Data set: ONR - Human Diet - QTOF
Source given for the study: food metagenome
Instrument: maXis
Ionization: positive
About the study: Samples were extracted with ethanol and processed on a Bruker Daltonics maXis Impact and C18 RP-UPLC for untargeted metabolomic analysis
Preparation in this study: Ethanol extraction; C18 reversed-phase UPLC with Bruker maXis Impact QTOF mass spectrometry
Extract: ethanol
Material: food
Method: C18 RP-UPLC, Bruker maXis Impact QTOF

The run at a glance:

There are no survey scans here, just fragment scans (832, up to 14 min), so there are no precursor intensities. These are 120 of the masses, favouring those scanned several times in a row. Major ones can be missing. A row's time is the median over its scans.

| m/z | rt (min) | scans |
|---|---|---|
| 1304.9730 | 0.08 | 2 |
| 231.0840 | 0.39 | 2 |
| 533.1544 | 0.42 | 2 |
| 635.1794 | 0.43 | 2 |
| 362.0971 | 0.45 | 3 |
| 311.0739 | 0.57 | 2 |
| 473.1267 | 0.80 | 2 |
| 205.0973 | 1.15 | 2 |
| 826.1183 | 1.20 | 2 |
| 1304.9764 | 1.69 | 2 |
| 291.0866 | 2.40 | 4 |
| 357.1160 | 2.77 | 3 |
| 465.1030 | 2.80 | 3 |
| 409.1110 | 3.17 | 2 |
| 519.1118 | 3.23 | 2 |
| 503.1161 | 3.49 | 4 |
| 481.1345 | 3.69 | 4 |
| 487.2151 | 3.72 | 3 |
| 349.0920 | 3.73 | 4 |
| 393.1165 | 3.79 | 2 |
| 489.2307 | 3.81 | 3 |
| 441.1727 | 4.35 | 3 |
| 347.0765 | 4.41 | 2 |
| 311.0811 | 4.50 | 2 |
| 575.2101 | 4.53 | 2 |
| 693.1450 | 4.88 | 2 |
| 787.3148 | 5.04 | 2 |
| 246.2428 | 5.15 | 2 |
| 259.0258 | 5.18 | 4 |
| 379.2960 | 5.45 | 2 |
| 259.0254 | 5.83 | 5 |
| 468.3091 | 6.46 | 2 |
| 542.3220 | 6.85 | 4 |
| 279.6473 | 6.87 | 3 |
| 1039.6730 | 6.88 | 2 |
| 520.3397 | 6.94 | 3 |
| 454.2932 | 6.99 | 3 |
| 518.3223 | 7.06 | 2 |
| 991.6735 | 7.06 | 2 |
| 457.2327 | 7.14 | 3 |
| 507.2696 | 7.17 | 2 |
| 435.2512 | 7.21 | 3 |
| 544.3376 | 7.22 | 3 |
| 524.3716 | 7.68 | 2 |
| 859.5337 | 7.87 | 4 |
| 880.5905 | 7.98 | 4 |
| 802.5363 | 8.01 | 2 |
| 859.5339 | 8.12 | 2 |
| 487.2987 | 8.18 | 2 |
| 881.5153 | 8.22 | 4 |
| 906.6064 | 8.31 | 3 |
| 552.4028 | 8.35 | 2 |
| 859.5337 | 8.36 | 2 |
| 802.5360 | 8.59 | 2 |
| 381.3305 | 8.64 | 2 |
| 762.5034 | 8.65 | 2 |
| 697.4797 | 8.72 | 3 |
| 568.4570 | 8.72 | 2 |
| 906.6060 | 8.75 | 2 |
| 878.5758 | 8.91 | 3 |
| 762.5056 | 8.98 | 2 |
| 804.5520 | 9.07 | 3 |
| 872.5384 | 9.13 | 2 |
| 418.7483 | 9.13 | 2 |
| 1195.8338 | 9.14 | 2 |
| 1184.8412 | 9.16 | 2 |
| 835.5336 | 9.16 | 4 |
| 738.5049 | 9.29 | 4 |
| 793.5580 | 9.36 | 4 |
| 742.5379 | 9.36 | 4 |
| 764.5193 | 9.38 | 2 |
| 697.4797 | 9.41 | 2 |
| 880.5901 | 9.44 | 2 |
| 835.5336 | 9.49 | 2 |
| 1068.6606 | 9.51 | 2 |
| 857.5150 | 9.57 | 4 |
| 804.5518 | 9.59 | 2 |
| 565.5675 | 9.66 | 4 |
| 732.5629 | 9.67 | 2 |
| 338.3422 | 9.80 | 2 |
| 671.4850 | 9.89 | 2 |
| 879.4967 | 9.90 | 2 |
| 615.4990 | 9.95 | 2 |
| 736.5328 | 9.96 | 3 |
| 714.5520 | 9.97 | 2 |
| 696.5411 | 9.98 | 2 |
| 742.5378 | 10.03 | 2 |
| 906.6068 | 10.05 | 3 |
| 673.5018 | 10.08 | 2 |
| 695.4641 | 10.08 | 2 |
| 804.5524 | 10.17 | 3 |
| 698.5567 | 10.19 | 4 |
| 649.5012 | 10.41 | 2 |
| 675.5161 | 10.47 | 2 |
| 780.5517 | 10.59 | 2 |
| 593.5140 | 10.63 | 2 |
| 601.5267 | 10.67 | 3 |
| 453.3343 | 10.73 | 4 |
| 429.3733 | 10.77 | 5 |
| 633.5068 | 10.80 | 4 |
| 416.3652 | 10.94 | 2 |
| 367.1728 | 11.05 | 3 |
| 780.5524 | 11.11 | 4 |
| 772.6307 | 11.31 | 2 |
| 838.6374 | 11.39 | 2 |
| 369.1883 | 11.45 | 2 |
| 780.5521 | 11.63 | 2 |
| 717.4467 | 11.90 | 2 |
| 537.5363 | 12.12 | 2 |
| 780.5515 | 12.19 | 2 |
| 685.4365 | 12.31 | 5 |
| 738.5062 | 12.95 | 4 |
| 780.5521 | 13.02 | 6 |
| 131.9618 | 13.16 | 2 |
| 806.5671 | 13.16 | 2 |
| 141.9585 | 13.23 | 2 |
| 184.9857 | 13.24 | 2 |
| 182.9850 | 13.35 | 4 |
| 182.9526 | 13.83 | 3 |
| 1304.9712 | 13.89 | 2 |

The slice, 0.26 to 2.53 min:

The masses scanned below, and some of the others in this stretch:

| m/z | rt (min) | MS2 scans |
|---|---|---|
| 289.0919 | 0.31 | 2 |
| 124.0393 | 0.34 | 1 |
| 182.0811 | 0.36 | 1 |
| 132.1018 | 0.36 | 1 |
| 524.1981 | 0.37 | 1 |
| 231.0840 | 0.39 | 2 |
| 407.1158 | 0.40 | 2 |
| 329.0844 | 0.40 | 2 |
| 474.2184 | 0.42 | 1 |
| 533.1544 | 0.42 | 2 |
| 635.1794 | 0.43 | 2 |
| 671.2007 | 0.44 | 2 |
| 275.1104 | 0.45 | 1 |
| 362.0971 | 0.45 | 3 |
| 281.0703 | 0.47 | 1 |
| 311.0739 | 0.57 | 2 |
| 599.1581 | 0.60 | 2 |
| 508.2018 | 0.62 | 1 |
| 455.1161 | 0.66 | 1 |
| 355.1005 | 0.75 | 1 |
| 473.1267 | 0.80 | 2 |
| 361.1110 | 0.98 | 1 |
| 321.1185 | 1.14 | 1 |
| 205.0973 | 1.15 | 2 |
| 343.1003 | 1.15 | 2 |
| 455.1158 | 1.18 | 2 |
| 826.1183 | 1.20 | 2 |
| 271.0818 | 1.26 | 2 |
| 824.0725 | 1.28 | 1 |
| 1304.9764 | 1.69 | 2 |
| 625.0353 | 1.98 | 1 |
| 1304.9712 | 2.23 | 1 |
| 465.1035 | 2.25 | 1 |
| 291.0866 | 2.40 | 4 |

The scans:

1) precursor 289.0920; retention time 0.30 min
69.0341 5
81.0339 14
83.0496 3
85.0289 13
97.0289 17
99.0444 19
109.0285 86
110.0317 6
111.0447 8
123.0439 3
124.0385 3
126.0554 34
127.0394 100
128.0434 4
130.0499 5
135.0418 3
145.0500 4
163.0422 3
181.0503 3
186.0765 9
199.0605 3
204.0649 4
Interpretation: The ion is C12H17O8+. Confidence 1.00.
Annotated peaks:
  m/z 69.0341 C4H5O+
  m/z 81.0339 C5H5O+
  m/z 85.0289 C4H5O2+
  m/z 97.0289 C5H5O2+
  m/z 99.0444 C5H7O2+
  m/z 109.0285 C6H5O2+
  m/z 111.0447 C6H7O2+
  m/z 127.0394 C6H7O3+

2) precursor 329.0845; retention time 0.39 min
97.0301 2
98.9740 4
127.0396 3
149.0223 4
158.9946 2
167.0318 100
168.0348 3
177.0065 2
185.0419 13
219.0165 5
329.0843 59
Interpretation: The ion is C12H18NaO9+. Another ion of the same compound would help confirm this. Confidence 0.95.
Annotated peaks:
  m/z 167.0318 C6H8NaO4+
  m/z 185.0419 C6H10NaO5+
  m/z 329.0843 precursor

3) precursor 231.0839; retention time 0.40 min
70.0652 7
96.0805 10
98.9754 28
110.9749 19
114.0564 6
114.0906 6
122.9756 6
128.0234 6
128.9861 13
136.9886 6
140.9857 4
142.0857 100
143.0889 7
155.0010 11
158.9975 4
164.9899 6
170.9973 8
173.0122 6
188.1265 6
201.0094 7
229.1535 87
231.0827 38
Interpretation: Fragments with one fitting formula: 96.0805 C6H10N+, 70.0652 C4H8N+. Formula: undetermined. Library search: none.

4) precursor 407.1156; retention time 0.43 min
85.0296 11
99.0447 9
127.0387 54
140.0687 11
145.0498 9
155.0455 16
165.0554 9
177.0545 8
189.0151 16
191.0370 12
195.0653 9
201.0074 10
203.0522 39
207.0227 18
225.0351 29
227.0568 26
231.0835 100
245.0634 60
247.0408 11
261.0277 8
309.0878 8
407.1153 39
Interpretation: Ion formula probably C14H24NaO12+. Confidence 0.56.
Possible structures for C14H24O12 [M+Na]+ (probability):
  CC(=O)OC1C(CO)OC(OC2(CO)OC(CO)C(O)C2O)C(O)C1O, p=15%
  CC(=O)OCC1OC(OC2OC(CO)C(O)C(O)C2O)C(O)C(O)C1O, p=9%
  CC(=O)OC1C(CO)OC(OC2C(CO)OC(O)C(O)C2O)C(O)C1O, p=5%
  CC(=O)OC1C(O)C(CO)OC(OC2C(CO)OC(O)C(O)C2O)C1O, p=5%
  other, p=66%
Annotated peaks:
  m/z 99.0447 C5H7O2+
  m/z 127.0387 C6H7O3+
  m/z 145.0498 C6H9O4+
  m/z 165.0554 C9H9O3+
  m/z 177.0545 C10H9O3+
  m/z 195.0653 C10H11O4+
  m/z 203.0522 C6H12NaO6+
  m/z 231.0835 C8H16NaO6+
  m/z 245.0634 C8H14NaO7+
  m/z 407.1153 precursor

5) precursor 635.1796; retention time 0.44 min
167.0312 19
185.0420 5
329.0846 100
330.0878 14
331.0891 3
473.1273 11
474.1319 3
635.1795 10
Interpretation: Ion formula probably C24H36NaO18+. Confidence 0.66.
Annotated peaks:
  m/z 167.0312 C6H8NaO4+
  m/z 185.0420 C6H10NaO5+
  m/z 329.0846 C12H18NaO9+
  m/z 473.1273 C18H26NaO13+
  m/z 635.1795 precursor

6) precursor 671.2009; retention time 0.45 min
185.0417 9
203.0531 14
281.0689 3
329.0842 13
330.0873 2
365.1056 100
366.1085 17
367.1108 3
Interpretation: C24H40NaO20+; most likely C24H40O20 as [M+Na]+. No structure assigned. Confidence 0.89.
Annotated peaks:
  m/z 185.0417 C6H10NaO5+
  m/z 203.0531 C6H12NaO6+
  m/z 329.0842 C12H18NaO9+
  m/z 365.1056 C12H22NaO11+

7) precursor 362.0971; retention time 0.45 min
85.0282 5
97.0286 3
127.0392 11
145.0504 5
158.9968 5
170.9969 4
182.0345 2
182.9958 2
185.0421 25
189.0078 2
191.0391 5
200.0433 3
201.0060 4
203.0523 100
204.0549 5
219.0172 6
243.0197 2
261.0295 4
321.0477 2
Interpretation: Fragments with one fitting formula: 127.0392 C6H7O3+, 85.0282 C4H5O2+. Formula: undetermined. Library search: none.

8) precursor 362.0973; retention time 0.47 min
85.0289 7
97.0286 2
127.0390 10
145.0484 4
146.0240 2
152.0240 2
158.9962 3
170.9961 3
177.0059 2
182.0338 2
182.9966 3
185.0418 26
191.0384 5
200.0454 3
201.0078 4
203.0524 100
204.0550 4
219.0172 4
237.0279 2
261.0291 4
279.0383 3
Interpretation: Fragments with one fitting formula: 127.0390 C6H7O3+, 85.0289 C4H5O2+. Formula: undetermined. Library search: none.

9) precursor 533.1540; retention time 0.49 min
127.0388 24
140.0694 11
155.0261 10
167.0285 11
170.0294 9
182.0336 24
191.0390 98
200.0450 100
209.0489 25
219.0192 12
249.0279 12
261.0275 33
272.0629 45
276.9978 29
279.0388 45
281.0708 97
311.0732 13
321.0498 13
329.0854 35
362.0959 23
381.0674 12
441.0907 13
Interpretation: Losses from the precursor: C12H20O10 to 209.0489. Fragments with one fitting formula: 127.0388 C6H7O3+. Formula: undetermined. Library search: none.

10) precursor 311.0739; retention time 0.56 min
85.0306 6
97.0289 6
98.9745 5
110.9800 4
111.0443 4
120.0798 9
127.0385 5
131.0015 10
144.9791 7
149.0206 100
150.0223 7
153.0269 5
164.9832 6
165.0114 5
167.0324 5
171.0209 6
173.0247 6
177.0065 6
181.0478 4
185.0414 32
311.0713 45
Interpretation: C12H16NaO8+; most likely C12H16O8 as [M+Na]+. No structure assigned. This scan alone may not settle the call. Confidence 0.82.
Possible structures for C12H16O8 [M+Na]+ (probability):
  Cc1occc(=O)c1OC1OC(CO)C(O)C(O)C1O, p=12%
  Glucosylisomaltol, CC(=O)c1occc1OC1OC(CO)C(O)C(O)C1O, p=4%
  other, p=84%
Annotated peaks:
  m/z 97.0289 C5H5O2+
  m/z 111.0443 C6H7O2+
  m/z 127.0385 C6H7O3+
  m/z 149.0206 C6H6NaO3+
  m/z 167.0324 C6H8NaO4+
  m/z 181.0478 C7H10NaO4+
  m/z 185.0414 C6H10NaO5+
  m/z 311.0713 precursor

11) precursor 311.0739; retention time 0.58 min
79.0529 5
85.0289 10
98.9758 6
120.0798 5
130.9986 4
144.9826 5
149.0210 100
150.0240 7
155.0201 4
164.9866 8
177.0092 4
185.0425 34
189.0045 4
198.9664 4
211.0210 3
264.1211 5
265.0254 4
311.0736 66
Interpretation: C12H16NaO8+; most likely C12H16O8 as [M+Na]+. No structure assigned. This scan alone may not settle the call. Confidence 0.82.
Possible structures for C12H16O8 [M+Na]+ (probability):
  Cc1occc(=O)c1OC1OC(CO)C(O)C(O)C1O, p=12%
  Glucosylisomaltol, CC(=O)c1occc1OC1OC(CO)C(O)C(O)C1O, p=4%
  other, p=84%
Annotated peaks:
  m/z 85.0289 C4H5O2+
  m/z 149.0210 C6H6NaO3+
  m/z 185.0425 C6H10NaO5+
  m/z 311.0736 precursor

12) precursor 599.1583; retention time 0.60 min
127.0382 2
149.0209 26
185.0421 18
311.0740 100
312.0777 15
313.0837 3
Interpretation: Appears at about the same time as scan 10, and the two masses fit one molecule, C12H16O8, as [M+Na]+ there and [2M+Na]+ here. That would make the ion C24H32NaO16+.
Annotated peaks:
  m/z 149.0209 C6H6NaO3+
  m/z 185.0421 C6H10NaO5+
  m/z 311.0740 C12H16NaO8+

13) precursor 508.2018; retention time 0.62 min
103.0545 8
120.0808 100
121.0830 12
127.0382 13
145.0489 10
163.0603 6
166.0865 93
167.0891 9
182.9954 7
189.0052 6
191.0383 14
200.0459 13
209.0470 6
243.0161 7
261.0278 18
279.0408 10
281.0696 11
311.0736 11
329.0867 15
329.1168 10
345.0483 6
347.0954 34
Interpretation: Fragments with one fitting formula: 166.0865 C9H12NO2+, 163.0603 C6H11O5+, 120.0808 C8H10N+, 103.0545 C8H7+. Possible markers: 120.0808 (phenylalanine immonium). Formula: undetermined. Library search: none.

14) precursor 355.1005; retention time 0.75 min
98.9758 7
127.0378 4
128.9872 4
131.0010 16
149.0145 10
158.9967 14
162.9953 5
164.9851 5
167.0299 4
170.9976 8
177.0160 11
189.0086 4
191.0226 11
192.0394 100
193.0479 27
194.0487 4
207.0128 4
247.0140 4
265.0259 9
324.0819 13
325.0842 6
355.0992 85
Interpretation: C14H20NaO9+; most likely C14H20O9 as [M+Na]+. No structure assigned. Confidence 0.76.
Possible structures for C14H20O9 [M+Na]+ (probability):
  COc1ccc(O)c(OC2OC(CO)C(O)C(O)C2O)c1OC, p=14%
  COc1c(OC2OC(CO)C(O)C(O)C2O)ccc(CO)c1O, p=4%
  Leonuriside A, COc1cc(O)cc(OC)c1OC1OC(CO)C(O)C(O)C1O, p=4%
  other, p=78%
Annotated peaks:
  m/z 177.0160 C7H6NaO4+
  m/z 192.0394 C8H9NaO4+•
  m/z 193.0479 C8H10NaO4+
  m/z 207.0128 C6H7O8+
  m/z 324.0819 C13H17NaO8+•
  m/z 355.0992 precursor

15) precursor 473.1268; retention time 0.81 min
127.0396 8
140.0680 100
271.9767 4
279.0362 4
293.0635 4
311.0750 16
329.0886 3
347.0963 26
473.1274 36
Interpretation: Ion formula probably C18H26NaO13+. Another ion of the same compound would help confirm this. Some main peaks are unassigned, so the spectrum may be mixed.

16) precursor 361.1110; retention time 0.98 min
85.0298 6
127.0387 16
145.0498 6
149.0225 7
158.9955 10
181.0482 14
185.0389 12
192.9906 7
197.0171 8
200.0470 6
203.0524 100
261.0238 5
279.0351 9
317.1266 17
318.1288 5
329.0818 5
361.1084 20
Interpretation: Ion formula probably C13H22NaO10+. Confidence 0.56.
Annotated peaks:
  m/z 127.0387 C6H7O3+
  m/z 145.0498 C6H9O4+
  m/z 149.0225 C8H5O3+
  m/z 203.0524 C6H12NaO6+
  m/z 361.1084 precursor

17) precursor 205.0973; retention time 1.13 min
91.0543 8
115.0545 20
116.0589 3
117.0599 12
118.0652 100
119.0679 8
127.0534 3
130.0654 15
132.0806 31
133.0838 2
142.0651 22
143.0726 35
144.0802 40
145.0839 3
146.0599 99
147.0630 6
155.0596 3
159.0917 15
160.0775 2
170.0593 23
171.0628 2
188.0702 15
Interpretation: Level 2: Tryptophan | C11H12N2O2 | [M+H]+ | c1ccc2[nH]cc(CC(N)C(=O)O)c2c1.
Annotated peaks:
  m/z 91.0543 C7H7+
  m/z 115.0545 C9H7+
  m/z 118.0652 C8H8N+
  m/z 127.0534 C10H7+
  m/z 130.0654 C9H8N+ indolylmethyl (quinolinium)
  m/z 132.0806 C9H10N+
  m/z 142.0651 C10H8N+
  m/z 143.0726 C10H9N+•
  m/z 144.0802 C10H10N+
  m/z 146.0599 C9H8NO+
  m/z 159.0917 C10H11N2+ tryptophan immonium
  m/z 170.0593 C11H8NO+
  m/z 188.0702 C11H10NO2+

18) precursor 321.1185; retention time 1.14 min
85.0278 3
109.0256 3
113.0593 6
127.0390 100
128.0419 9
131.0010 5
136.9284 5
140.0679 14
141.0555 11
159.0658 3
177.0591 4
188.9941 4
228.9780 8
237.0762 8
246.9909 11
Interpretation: Ion formula probably C13H21O9+. Another ion of the same compound would help confirm this. Confidence 0.70.
Annotated peaks:
  m/z 113.0593 C6H9O2+
  m/z 127.0390 C6H7O3+
  m/z 141.0555 C7H9O3+
  m/z 237.0762 C12H13O5+

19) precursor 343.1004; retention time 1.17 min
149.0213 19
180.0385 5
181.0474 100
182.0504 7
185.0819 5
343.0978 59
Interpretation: Ion formula probably C13H20NaO9+. Confidence 0.72.
Annotated peaks:
  m/z 149.0213 C6H6NaO3+
  m/z 181.0474 C7H10NaO4+
  m/z 343.0978 precursor

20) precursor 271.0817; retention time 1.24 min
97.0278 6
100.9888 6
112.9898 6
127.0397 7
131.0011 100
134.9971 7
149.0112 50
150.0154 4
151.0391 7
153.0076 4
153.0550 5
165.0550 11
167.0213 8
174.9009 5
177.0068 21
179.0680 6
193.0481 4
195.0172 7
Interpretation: Reads as metal adduct ion. Confidence 0.53.

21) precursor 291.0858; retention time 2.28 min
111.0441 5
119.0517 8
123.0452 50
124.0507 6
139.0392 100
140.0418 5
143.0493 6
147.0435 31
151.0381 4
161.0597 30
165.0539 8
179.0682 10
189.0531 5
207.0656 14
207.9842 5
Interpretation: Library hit: epicatechin; C15H14O6; [M+H]+; Oc1cc(O)c2c(c1)OC(c1ccc(O)c(O)c1)C(O)C2. Ambiguous: 3`,4,4`,5,7-Pentahydroxyflavan (Oc1cc(O)c2c(c1)OC(c1ccc(O)c(O)c1)CC2O) fits too.
Annotated peaks:
  m/z 139.0392 C7H7O3+
  m/z 143.0493 C10H7O+
  m/z 147.0435 C9H7O2+
  m/z 151.0381 C8H7O3+
  m/z 161.0597 C10H9O2+
  m/z 165.0539 C9H9O3+
  m/z 207.0656 C11H11O4+

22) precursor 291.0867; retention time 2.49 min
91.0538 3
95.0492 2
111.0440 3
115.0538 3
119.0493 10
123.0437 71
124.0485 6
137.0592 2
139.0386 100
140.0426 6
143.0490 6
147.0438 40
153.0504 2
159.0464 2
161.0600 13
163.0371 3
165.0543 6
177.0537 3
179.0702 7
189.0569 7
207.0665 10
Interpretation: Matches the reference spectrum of epicatechin. Formula C15H14O6, ion [M+H]+, structure Oc1cc(O)c2c(c1)OC(c1ccc(O)c(O)c1)C(O)C2. Could also be 3`,4,4`,5,7-Pentahydroxyflavan (Oc1cc(O)c2c(c1)OC(c1ccc(O)c(O)c1)CC2O).
Annotated peaks:
  m/z 111.0440 C6H7O2+
  m/z 115.0538 C9H7+
  m/z 119.0493 C8H7O+
  m/z 123.0437 C7H7O2+
  m/z 139.0386 C7H7O3+
  m/z 143.0490 C10H7O+
  m/z 147.0438 C9H7O2+
  m/z 161.0600 C10H9O2+
  m/z 165.0543 C9H9O3+
  m/z 177.0537 C10H9O3+
  m/z 179.0702 C10H11O3+

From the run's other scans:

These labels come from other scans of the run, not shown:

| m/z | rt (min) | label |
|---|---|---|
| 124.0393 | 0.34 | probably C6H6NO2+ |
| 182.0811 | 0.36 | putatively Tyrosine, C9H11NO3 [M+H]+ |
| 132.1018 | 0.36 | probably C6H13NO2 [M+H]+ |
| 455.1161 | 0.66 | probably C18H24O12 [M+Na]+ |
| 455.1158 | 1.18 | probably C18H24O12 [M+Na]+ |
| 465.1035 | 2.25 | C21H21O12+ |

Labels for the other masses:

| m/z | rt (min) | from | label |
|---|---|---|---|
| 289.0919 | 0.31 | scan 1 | C12H17O8+ |
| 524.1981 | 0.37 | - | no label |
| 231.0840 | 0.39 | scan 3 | no label |
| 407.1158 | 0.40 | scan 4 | tentatively C14H24NaO12+ |
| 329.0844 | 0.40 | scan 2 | probably C12H18NaO9+ |
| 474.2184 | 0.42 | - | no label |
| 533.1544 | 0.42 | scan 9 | no label |
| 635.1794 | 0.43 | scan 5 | tentatively C24H36NaO18+ |
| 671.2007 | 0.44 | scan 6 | probably C24H40O20 [M+Na]+ |
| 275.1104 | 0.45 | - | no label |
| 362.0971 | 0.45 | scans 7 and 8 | no label |
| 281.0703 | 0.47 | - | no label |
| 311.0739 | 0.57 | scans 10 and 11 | probably C12H16O8 [M+Na]+ |
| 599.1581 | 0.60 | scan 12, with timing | probably [2M+Na]+ of the molecule that gives 311.0739 (C12H16O8) |
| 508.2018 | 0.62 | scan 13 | no label |
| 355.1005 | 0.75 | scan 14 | probably C14H20O9 [M+Na]+ |
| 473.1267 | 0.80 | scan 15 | tentatively C18H26NaO13+ (the spectrum may be mixed) |
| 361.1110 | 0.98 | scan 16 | tentatively C13H22NaO10+ |
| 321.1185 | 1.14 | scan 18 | tentatively C13H21O9+ |
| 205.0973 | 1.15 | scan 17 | putatively Tryptophan, C11H12N2O2 [M+H]+ |
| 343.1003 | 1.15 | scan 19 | tentatively C13H20NaO9+ |
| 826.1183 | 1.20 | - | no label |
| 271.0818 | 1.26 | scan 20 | probably a metal adduct ion |
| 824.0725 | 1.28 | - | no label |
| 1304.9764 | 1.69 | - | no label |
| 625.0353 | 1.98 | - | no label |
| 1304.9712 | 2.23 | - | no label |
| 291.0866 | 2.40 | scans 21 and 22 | putatively epicatechin or an isomer, C15H14O6 [M+H]+ |

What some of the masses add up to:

- At 0.57 min, 2 masses probably come from one molecule, C12H16O8: 311.0739 [M+Na]+ and 599.1581 [2M+Na]+.